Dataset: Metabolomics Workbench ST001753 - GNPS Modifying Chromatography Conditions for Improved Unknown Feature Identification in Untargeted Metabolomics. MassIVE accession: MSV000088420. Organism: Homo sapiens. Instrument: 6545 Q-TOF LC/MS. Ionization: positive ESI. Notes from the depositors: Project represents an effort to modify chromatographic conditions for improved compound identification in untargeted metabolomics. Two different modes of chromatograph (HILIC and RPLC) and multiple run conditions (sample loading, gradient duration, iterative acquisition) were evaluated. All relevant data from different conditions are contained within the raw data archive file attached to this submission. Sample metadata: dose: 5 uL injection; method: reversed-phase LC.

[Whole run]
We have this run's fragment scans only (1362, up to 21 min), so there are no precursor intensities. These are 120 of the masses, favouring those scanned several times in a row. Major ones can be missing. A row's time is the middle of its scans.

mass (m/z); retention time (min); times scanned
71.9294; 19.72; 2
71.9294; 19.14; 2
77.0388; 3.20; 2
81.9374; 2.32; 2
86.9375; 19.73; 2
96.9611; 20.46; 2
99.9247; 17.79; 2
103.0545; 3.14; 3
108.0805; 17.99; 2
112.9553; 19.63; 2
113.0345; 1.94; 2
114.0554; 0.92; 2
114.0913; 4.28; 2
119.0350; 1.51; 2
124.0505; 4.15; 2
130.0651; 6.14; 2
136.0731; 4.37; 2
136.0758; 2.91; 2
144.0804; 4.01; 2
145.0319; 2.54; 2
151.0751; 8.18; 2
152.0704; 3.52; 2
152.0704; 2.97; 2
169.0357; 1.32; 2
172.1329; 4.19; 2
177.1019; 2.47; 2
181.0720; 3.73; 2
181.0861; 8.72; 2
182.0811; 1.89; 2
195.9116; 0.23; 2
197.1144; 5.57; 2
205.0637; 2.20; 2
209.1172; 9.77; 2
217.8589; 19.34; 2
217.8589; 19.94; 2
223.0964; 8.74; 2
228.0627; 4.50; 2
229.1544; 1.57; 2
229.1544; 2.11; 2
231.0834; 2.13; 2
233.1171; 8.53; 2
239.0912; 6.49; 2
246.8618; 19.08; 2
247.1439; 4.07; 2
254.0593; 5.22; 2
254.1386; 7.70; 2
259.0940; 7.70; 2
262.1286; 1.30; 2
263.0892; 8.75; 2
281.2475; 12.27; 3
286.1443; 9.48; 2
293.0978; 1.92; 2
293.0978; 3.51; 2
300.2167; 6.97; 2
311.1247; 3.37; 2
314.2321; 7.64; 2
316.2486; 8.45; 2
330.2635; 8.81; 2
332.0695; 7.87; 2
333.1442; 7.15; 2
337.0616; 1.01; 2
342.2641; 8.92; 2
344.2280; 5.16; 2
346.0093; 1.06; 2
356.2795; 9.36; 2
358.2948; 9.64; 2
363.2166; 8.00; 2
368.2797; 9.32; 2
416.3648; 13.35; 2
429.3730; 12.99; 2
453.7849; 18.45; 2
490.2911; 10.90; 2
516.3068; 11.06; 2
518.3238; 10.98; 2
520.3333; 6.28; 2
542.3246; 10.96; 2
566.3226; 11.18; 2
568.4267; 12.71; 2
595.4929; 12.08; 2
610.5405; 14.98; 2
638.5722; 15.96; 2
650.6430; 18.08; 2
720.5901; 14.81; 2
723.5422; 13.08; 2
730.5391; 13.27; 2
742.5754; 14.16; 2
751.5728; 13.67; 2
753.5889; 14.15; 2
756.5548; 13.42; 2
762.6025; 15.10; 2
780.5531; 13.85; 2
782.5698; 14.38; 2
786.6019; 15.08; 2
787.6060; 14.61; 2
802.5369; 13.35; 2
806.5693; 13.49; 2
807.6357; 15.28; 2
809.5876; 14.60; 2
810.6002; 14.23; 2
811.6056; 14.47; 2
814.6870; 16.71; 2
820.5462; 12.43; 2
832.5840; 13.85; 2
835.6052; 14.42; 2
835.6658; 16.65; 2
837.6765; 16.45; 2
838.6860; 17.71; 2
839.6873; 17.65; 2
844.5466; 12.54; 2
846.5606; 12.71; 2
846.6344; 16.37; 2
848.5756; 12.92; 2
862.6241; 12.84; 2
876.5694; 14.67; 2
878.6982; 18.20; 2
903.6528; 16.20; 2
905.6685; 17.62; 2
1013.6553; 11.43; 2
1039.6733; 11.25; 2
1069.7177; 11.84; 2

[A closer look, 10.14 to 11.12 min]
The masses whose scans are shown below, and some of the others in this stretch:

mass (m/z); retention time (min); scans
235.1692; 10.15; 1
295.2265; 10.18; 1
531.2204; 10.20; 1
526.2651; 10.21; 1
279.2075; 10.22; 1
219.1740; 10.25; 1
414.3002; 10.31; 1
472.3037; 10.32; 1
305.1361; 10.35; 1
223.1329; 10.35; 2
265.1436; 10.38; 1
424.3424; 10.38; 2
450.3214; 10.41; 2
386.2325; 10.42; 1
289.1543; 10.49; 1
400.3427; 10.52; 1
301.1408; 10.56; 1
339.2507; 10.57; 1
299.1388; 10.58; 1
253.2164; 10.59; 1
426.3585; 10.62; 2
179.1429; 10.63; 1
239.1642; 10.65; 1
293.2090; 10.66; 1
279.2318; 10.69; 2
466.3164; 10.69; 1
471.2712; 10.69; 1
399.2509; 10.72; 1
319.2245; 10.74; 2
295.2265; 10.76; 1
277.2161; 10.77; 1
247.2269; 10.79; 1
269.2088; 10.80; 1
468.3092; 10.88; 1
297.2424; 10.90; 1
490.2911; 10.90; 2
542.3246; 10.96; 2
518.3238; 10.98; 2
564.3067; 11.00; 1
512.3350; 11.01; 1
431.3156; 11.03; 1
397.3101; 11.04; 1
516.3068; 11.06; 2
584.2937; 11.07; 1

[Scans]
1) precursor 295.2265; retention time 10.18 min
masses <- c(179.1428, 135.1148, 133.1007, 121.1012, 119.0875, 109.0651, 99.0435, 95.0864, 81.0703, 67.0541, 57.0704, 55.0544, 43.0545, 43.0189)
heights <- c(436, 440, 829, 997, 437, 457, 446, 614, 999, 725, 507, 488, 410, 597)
Ion formula C18H31O3+; adduct and structure open.
Annotated peaks: 179.1428: C12H19O+ | 133.1007: C10H13+ | 121.1012: C9H13+ | 109.0651: C7H9O+ | 99.0435: C5H7O2+ | 81.0703: C6H9+ | 67.0541: C5H7+ | 57.0704: C4H9+ | 55.0544: C4H7+ | 43.0545: C3H7+

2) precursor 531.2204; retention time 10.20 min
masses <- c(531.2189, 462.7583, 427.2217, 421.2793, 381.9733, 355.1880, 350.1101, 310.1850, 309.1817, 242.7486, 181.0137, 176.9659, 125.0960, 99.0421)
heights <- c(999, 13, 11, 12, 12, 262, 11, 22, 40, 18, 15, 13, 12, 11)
Ion formula probably C26H36NaO10+.
Annotated peaks: 531.2189: C26H36NaO10+ (precursor) | 355.1880: C20H28NaO4+ | 309.1817: C19H26NaO2+ | 181.0137: C8H5O5+ | 176.9659: C4HO8+ | 125.0960: C8H13O+ | 99.0421: C3H8NaO2+

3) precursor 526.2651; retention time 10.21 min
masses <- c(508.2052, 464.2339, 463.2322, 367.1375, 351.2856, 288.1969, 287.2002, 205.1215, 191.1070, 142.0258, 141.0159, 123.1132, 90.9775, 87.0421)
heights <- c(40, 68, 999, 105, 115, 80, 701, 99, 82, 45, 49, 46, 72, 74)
Likely formula C26H36O10 ([M+NH4]+, ion C26H40NO10+).
Annotated peaks: 463.2322: C25H35O8+ (CH5NO2 lost) | 367.1375: C18H23O8+ | 287.2002: C19H27O2+ | 205.1215: C13H17O2+ | 191.1070: C12H15O2+

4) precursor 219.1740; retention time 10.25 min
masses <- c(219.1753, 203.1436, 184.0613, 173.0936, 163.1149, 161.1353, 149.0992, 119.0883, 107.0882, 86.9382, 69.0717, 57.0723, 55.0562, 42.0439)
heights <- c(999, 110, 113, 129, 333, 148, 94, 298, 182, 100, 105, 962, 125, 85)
Ion formula probably C15H23O+. May be an in-source fragment. Much of the strong signal is not assigned to this ion.

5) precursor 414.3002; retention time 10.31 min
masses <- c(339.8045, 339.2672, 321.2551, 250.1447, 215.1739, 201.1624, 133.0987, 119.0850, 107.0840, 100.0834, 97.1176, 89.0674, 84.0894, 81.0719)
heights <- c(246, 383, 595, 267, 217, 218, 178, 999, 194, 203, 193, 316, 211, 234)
Ion formula C26H40NO3+; adduct and structure open.

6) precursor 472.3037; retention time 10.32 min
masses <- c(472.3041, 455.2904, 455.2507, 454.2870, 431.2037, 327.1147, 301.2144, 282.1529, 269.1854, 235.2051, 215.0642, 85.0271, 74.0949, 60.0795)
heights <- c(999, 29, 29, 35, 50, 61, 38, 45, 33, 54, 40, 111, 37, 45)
Ion formula C26H43NNaO5+; adduct and structure open. This ion alone may not settle the call.

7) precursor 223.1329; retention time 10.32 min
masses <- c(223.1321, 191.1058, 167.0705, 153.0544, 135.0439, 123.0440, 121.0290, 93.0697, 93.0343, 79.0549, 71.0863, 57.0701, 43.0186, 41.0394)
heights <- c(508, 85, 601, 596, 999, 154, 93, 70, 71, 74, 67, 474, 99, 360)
Ion formula C13H19O3+; adduct and structure open.
Annotated peaks: 223.1321: C13H19O3+ (precursor) | 191.1058: C12H15O2+ (CH4O lost) | 167.0705: C9H11O3+ (C4H8 lost) | 153.0544: C8H9O3+ (C5H10 lost) | 135.0439: C8H7O2+ (C5H12O lost) | 123.0440: C7H7O2+ | 121.0290: C7H5O2+ | 93.0697: C7H9+ | 93.0343: C6H5O+ | 79.0549: C6H7+ | 71.0863: C5H11+ | 57.0701: C4H9+ | 43.0186: C2H3O+ | 41.0394: C3H5+

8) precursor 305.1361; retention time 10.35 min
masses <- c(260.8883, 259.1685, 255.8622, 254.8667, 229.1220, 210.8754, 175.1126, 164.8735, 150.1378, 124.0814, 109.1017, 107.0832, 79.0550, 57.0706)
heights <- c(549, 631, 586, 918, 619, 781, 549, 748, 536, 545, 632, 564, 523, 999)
Ion formula probably C15H22NaO5+.

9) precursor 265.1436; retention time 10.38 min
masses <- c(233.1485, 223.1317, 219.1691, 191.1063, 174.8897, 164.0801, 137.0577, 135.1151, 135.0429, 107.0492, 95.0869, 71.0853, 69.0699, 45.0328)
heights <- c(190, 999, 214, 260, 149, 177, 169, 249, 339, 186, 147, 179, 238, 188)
Ion formula C15H21O4+; adduct and structure open.
Annotated peaks: 223.1317: C13H19O3+ (C2H2O lost) | 191.1063: C12H15O2+ (C3H6O2 lost) | 135.0429: C8H7O2+ | 107.0492: C7H7O+ | 71.0853: C5H11+ | 69.0699: C5H9+ | 45.0328: C2H5O+

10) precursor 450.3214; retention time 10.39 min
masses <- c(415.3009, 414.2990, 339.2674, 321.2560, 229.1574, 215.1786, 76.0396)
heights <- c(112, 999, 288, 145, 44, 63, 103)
Glycoursodeoxycholic acid, CC(CCC(=O)NCC(=O)O)C1CCC2C3C(O)CC4CC(O)CCC4(C)C3CCC12C or a close isomer (C26H43NO5, [M+H]+). Class: Steroids and steroid derivatives.
Annotated peaks: 414.2990: C26H40NO3+ (2 H2O lost) | 339.2674: C24H35O+ | 321.2560: C24H33+ | 229.1574: C16H21O+ | 215.1786: C16H23+ | 76.0396: C2H6NO2+

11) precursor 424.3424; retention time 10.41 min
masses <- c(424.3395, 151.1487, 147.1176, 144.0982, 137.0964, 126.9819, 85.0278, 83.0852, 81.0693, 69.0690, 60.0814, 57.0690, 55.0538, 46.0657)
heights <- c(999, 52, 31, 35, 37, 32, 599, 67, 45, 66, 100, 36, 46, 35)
Ion formula C25H46NO4+; adduct and structure open. Class: Fatty Acyls.
Annotated peaks: 424.3395: C25H46NO4+ (precursor) | 151.1487: C11H19+ | 137.0964: C9H13O+ | 85.0278: C4H5O2+ | 83.0852: C6H11+ | 81.0693: C6H9+ | 69.0690: C5H9+ | 60.0814: C3H10N+ | 57.0690: C4H9+ | 55.0538: C4H7+ | 46.0657: C2H8N+

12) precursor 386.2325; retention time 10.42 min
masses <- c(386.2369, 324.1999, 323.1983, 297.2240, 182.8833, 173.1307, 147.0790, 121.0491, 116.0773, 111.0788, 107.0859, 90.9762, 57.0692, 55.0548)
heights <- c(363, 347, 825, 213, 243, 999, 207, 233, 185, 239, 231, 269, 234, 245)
Ion formula probably C23H32NO4+.

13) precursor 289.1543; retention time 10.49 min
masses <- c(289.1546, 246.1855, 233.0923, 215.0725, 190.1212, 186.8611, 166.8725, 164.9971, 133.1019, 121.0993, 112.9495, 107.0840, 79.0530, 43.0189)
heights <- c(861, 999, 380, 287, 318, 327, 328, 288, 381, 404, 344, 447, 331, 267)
Mass differences fit C4H8 to 233.0923. No formula scored well. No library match.

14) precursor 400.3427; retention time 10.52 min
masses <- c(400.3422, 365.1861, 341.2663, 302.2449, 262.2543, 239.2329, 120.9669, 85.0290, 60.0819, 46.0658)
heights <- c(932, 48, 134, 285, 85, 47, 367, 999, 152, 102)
[M+H]+ of CAR 16:0, C23H45NO4 (rule-based lipid annotation).
Annotated peaks: 400.3422: C23H46NO4+ (precursor) | 85.0290: C4H5O2+ | 46.0658: C2H8N+

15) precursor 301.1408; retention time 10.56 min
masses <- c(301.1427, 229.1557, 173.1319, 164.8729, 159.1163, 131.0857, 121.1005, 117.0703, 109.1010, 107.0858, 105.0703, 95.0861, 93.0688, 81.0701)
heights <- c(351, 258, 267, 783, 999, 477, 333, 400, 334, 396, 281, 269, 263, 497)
Ion formula probably C16H22NaO4+.
Annotated peaks: 301.1427: C16H22NaO4+ (precursor) | 229.1557: C14H22NaO+ (C2O3 lost) | 173.1319: C13H17+ | 159.1163: C12H15+ | 131.0857: C10H11+ | 121.1005: C9H13+ | 117.0703: C9H9+ | 109.1010: C8H13+ | 107.0858: C8H11+ | 105.0703: C8H9+ | 95.0861: C7H11+ | 93.0688: C7H9+ | 81.0701: C6H9+

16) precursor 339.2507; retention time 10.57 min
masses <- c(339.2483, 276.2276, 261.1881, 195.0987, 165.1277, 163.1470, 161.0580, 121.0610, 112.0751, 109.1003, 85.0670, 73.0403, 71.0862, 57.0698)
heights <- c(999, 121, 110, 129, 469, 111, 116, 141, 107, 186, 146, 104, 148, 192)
Ion formula C18H36NaO4+; adduct and structure open. This ion alone may not settle the call.
Annotated peaks: 339.2483: C18H36NaO4+ (precursor) | 195.0987: C9H16NaO3+ | 165.1277: C11H17O+ | 163.1470: C12H19+ | 109.1003: C8H13+ | 71.0862: C5H11+ | 57.0698: C4H9+

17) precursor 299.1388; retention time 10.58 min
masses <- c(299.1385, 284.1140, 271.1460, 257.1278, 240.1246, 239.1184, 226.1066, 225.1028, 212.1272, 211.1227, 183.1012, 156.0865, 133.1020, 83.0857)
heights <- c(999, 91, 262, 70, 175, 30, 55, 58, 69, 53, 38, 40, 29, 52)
Ion formula probably C17H19N2O3+.
Annotated peaks: 299.1385: C17H19N2O3+ (precursor) | 284.1140: C16H16N2O3+• | 257.1278: C15H17N2O2+ (C2H2O lost) | 240.1246: C15H16N2O+• | 239.1184: C15H15N2O+ (C2H4O2 lost) | 225.1028: C14H13N2O+ (C3H6O2 lost) | 211.1227: C14H15N2+ (C3H4O3 lost) | 183.1012: C10H15O3+ | 83.0857: C6H11+

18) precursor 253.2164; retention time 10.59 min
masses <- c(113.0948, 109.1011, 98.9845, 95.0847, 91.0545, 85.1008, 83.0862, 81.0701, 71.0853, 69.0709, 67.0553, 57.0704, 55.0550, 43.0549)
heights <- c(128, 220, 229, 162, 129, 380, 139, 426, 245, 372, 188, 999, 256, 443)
Ion formula C16H29O2+; adduct and structure open.
Annotated peaks: 109.1011: C8H13+ | 95.0847: C7H11+ | 91.0545: C7H7+ | 85.1008: C6H13+ | 83.0862: C6H11+ | 81.0701: C6H9+ | 71.0853: C5H11+ | 57.0704: C4H9+ | 55.0550: C4H7+ | 43.0549: C3H7+

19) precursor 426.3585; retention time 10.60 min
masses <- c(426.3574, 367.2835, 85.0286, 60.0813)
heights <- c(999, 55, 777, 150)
Ion formula C25H48NO4+; adduct and structure open. Class: Fatty Acyls.
Annotated peaks: 426.3574: C25H48NO4+ (precursor) | 367.2835: C22H39O4+ (C3H9N lost) | 85.0286: C4H5O2+ | 60.0813: C3H10N+

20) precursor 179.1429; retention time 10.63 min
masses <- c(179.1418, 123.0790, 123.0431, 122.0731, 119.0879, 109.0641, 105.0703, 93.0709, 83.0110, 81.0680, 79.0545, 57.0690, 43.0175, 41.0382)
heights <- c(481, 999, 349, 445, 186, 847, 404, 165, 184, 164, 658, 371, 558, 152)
Ion formula C12H19O+; adduct and structure open. May be an in-source fragment.
Annotated peaks: 179.1418: C12H19O+ (precursor) | 122.0731: C8H10O+• | 109.0641: C7H9O+ (C5H10 lost) | 105.0703: C8H9+ (C4H10O lost) | 79.0545: C6H7+ | 57.0690: C4H9+ | 43.0175: C2H3O+ | 41.0382: C3H5+

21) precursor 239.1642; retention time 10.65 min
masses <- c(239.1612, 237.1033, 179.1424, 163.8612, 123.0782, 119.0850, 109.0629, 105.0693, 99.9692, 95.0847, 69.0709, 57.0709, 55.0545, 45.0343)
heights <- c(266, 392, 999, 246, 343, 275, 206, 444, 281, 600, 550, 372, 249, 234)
Ion formula C14H23O3+; adduct and structure open.

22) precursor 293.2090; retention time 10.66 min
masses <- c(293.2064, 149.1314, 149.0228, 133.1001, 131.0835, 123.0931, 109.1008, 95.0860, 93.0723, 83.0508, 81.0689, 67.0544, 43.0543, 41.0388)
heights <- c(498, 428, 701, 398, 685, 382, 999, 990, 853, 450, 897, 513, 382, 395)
Low-mass fragments fit 109.1008 C8H13+, 95.0860 C7H11+, 67.0544 C5H7+, 43.0543 C3H7+, 41.0388 C3H5+. No formula scored well. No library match.

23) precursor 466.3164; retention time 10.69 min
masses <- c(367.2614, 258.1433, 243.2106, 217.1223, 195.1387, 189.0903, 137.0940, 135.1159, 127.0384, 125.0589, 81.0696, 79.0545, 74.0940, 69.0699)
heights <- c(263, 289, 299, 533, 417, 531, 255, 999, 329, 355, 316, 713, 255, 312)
Ion formula probably C26H44NO6+.
Annotated peaks: 367.2614: C25H35O2+ | 243.2106: C18H27+ | 217.1223: C14H17O2+ | 189.0903: C12H13O2+ | 135.1159: C10H15+ | 127.0384: C6H7O3+ | 125.0589: C7H9O2+ | 81.0696: C6H9+ | 79.0545: C6H7+ | 69.0699: C5H9+

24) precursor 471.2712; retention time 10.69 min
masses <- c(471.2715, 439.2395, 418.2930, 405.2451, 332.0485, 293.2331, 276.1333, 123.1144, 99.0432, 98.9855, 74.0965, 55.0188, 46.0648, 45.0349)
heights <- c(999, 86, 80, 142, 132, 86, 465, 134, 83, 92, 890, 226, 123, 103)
Ion formula probably C26H40NaO6+. This ion alone may not settle the call.

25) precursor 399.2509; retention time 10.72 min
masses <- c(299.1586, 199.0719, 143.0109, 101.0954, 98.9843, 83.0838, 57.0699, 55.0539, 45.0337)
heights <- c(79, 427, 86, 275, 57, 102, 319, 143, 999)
[M+H]+ of C18H39O7P, probably Tri(butoxyethyl)phosphate, CCCCOCCOP(=O)(OCCOCCCC)OCCOCCCC. Class: Organic phosphoric acids and derivatives.
Structure candidates for C18H39O7P [M+H]+, most likely first: Tri(butoxyethyl)phosphate, CCCCOCCOP(=O)(OCCOCCCC)OCCOCCCC, p=85% | tris[2-(2-methylpropoxy)ethyl] phosphate, CC(C)COCCOP(=O)(OCCOCC(C)C)OCCOCC(C)C, p=5% | not listed, p=10%
Annotated peaks: 199.0719: C6H16O5P+ | 143.0109: C2H8O5P+ | 101.0954: C6H13O+ | 98.9843: H4O4P+ | 57.0699: C4H9+ | 55.0539: C4H7+ | 45.0337: C2H5O+

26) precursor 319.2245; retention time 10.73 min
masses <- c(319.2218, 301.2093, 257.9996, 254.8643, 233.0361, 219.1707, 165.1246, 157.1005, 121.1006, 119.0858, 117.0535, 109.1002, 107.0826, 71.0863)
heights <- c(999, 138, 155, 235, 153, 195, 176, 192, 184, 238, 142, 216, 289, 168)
Low-mass fragments fit 157.1005 C12H13+, 121.1006 C9H13+, 119.0858 C9H11+. No formula scored well. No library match.

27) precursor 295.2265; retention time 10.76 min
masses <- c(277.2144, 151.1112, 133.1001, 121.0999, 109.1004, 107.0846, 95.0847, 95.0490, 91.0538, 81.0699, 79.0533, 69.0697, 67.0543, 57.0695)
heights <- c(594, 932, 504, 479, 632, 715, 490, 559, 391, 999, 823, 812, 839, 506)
A weak lead: FA 18:3;O, C18H30O3, [M+H]+.
Annotated peaks: 151.1112: C10H15O+ | 133.1001: C10H13+ | 109.1004: C8H13+ | 107.0846: C8H11+ | 95.0847: C7H11+ | 95.0490: C6H7O+ | 91.0538: C7H7+ | 81.0699: C6H9+ | 79.0533: C6H7+ | 69.0697: C5H9+ | 67.0543: C5H7+ | 57.0695: C4H9+

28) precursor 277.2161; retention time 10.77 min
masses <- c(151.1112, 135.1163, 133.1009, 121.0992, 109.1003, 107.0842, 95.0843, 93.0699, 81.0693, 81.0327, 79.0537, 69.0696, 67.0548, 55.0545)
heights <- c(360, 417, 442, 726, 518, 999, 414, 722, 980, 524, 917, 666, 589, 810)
Appears at about the same time as scan 27, and together they fit one molecule, C18H30O3, as [M+H]+ there and [M+H-H2O]+ here. That would make the ion C18H29O2+.
Annotated peaks: 151.1112: C10H15O+ | 135.1163: C10H15+ | 133.1009: C10H13+ | 109.1003: C8H13+ | 93.0699: C7H9+ | 81.0693: C6H9+ | 81.0327: C5H5O+ | 79.0537: C6H7+ | 69.0696: C5H9+ | 67.0548: C5H7+ | 55.0545: C4H7+

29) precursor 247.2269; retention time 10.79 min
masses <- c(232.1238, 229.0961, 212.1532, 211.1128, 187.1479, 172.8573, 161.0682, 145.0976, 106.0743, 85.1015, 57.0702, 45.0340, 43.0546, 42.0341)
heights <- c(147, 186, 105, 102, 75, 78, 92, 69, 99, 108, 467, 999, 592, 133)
Low-mass fragments fit 85.1015 C6H13+, 57.0702 C4H9+, 45.0340 C2H5O+, 43.0546 C3H7+, 42.0341 C2H4N+. No formula scored well. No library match.

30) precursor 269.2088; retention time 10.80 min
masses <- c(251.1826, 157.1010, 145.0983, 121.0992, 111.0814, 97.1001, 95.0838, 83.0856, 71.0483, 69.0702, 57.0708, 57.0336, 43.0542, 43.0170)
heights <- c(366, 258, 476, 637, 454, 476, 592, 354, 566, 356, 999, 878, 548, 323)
Low-mass fragments fit 69.0702 C5H9+, 57.0336 C3H5O+, 43.0542 C3H7+, 43.0170 C2H3O+. No formula scored well. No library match.

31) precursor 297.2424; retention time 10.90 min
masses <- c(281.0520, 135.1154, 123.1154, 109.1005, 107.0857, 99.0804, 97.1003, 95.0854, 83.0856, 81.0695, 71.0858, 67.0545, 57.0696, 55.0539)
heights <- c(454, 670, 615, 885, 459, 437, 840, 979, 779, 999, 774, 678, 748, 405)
A weak lead: FA 18:1;O2, C18H34O4, [M+H-H2O]+.
Annotated peaks: 109.1005: C8H13+ | 107.0857: C8H11+ | 99.0804: C6H11O+ | 97.1003: C7H13+ | 95.0854: C7H11+ | 83.0856: C6H11+ | 81.0695: C6H9+ | 71.0858: C5H11+ | 67.0545: C5H7+ | 57.0696: C4H9+ | 55.0539: C4H7+

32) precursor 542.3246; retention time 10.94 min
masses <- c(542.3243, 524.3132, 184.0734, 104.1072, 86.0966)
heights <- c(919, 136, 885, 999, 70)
Level 3: LPC 20:5 | C28H48NO7P | [M+H]+.
Annotated peaks: 542.3243: C28H49NO7P+ (precursor) | 524.3132: C28H47NO6P+ (H2O lost) | 184.0734: C5H15NO4P+ | 104.1072: C5H14NO+ | 86.0966: C5H12N+

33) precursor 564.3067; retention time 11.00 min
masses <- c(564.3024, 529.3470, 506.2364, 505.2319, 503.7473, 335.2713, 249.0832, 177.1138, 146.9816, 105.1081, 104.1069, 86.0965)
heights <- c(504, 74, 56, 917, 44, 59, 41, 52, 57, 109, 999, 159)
Appears at about the same time as scan 32, and the two masses fit one molecule, C28H48NO7P, as [M+H]+ there and [M+Na]+ here. Probably LPC 20:5, C28H48NO7P, as [M+Na]+. This ion alone may not settle the call.
Annotated peaks: 564.3024: C28H48NNaO7P+ (precursor) | 505.2319: C25H39NaO7P+ (C3H9N lost) | 146.9816: C2H5NaO4P+ | 104.1069: C5H14NO+ | 86.0965: C5H12N+

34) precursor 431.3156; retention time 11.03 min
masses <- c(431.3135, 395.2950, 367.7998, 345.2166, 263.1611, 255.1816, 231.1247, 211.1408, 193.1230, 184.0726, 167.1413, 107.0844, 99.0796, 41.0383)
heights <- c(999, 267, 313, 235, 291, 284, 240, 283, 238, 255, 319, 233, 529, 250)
Mass differences fit 2 H2O to 395.2950. Low-mass fragments fit 41.0383 C3H5+. No formula scored well. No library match.

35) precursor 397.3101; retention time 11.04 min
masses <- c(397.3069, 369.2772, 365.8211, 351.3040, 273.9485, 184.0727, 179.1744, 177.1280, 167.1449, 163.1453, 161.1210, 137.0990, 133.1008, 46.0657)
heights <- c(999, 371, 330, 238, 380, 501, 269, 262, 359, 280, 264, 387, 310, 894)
Mass differences fit C2H4 to 369.2772, CH2O2 to 351.3040. Low-mass fragments fit 133.1008 C10H13+, 46.0657 C2H8N+. No formula scored well. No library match.

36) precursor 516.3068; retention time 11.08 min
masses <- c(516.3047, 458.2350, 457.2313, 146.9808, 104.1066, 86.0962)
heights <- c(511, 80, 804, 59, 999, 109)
Mass differences fit C3H9N to 457.2313. Ranked ion formulas (unconfirmed): C24H48NNaO7P+, score 0.57; C28H42N3O6+, score 0.17. Top candidate: [M+Na]+ of C24H48NO7P. If C24H48NNaO7P+: fragment formulas: 457.2313 C21H39NaO7P+, 146.9808 C2H5NaO4P+, 104.1066 C5H14NO+, 86.0962 C5H12N+. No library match. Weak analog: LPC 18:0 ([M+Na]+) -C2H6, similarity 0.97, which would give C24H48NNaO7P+.

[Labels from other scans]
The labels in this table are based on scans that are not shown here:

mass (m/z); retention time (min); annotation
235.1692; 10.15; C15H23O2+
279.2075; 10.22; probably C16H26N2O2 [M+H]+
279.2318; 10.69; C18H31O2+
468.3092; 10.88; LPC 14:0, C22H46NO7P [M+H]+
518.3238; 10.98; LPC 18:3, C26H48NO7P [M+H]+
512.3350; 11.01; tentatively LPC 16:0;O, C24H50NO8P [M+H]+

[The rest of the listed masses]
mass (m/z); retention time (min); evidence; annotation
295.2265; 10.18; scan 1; C18H31O3+
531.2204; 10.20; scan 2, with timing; probably [M+Na]+ of the molecule that gives 526.2651 (C26H36O10)
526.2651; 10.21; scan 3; probably C26H36O10 [M+NH4]+
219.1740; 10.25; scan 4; tentatively C15H23O+ (the spectrum may be mixed)
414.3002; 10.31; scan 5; probably C26H40NO3+
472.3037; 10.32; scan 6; probably C26H43NNaO5+
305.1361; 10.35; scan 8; tentatively C15H22NaO5+
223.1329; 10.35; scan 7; C13H19O3+
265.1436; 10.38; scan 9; C15H21O4+
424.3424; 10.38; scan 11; C25H46NO4+
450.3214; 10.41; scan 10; Glycoursodeoxycholic acid or an isomer, C26H43NO5 [M+H]+
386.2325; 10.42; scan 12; tentatively C23H32NO4+
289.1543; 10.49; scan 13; unknown
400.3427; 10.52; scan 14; CAR 16:0, C23H45NO4 [M+H]+
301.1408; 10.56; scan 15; tentatively C16H22NaO4+
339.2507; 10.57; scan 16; probably C18H36NaO4+
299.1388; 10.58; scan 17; tentatively C17H19N2O3+
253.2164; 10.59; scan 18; C16H29O2+
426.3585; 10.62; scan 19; C25H48NO4+
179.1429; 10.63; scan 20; probably C12H19O+
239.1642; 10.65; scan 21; probably C14H23O3+
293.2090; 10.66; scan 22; unknown
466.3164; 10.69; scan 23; tentatively C26H44NO6+
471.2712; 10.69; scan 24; tentatively C26H40NaO6+
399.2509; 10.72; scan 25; likely Tri(butoxyethyl)phosphate, C18H39O7P [M+H]+, usually a lab contaminant
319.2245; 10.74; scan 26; unknown
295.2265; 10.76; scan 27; tentatively FA 18:3;O, C18H30O3 [M+H]+
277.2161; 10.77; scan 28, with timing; probably [M+H-H2O]+ of the molecule that gives 295.2265 (tentatively FA 18:3;O)
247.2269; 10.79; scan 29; unknown
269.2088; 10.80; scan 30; unknown
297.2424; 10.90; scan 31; tentatively FA 18:1;O2, C18H34O4 [M+H-H2O]+
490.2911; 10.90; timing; probably [M+Na]+ of the molecule that gives 468.3092 (LPC 14:0)
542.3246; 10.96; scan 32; LPC 20:5, C28H48NO7P [M+H]+
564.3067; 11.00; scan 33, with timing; probably [M+Na]+ of the molecule that gives 542.3246 (LPC 20:5)
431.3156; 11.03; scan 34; unknown
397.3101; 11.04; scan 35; unknown
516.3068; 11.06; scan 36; unknown
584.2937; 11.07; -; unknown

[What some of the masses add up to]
- At 10.21 min, 2 masses probably come from one molecule, C26H36O10: 526.2651 [M+NH4]+ and 531.2204 [M+Na]+.
- At 10.76 min, 2 masses probably come from one molecule, tentatively FA 18:3;O (C18H30O3): 295.2265 [M+H]+ and 277.2161 [M+H-H2O]+.
- At 10.88 min, 2 masses probably come from one molecule, LPC 14:0 (C22H46NO7P): 468.3092 [M+H]+ and 490.2911 [M+Na]+.
- At 10.96 min, 2 masses probably come from one molecule, LPC 20:5 (C28H48NO7P): 542.3246 [M+H]+ and 564.3067 [M+Na]+.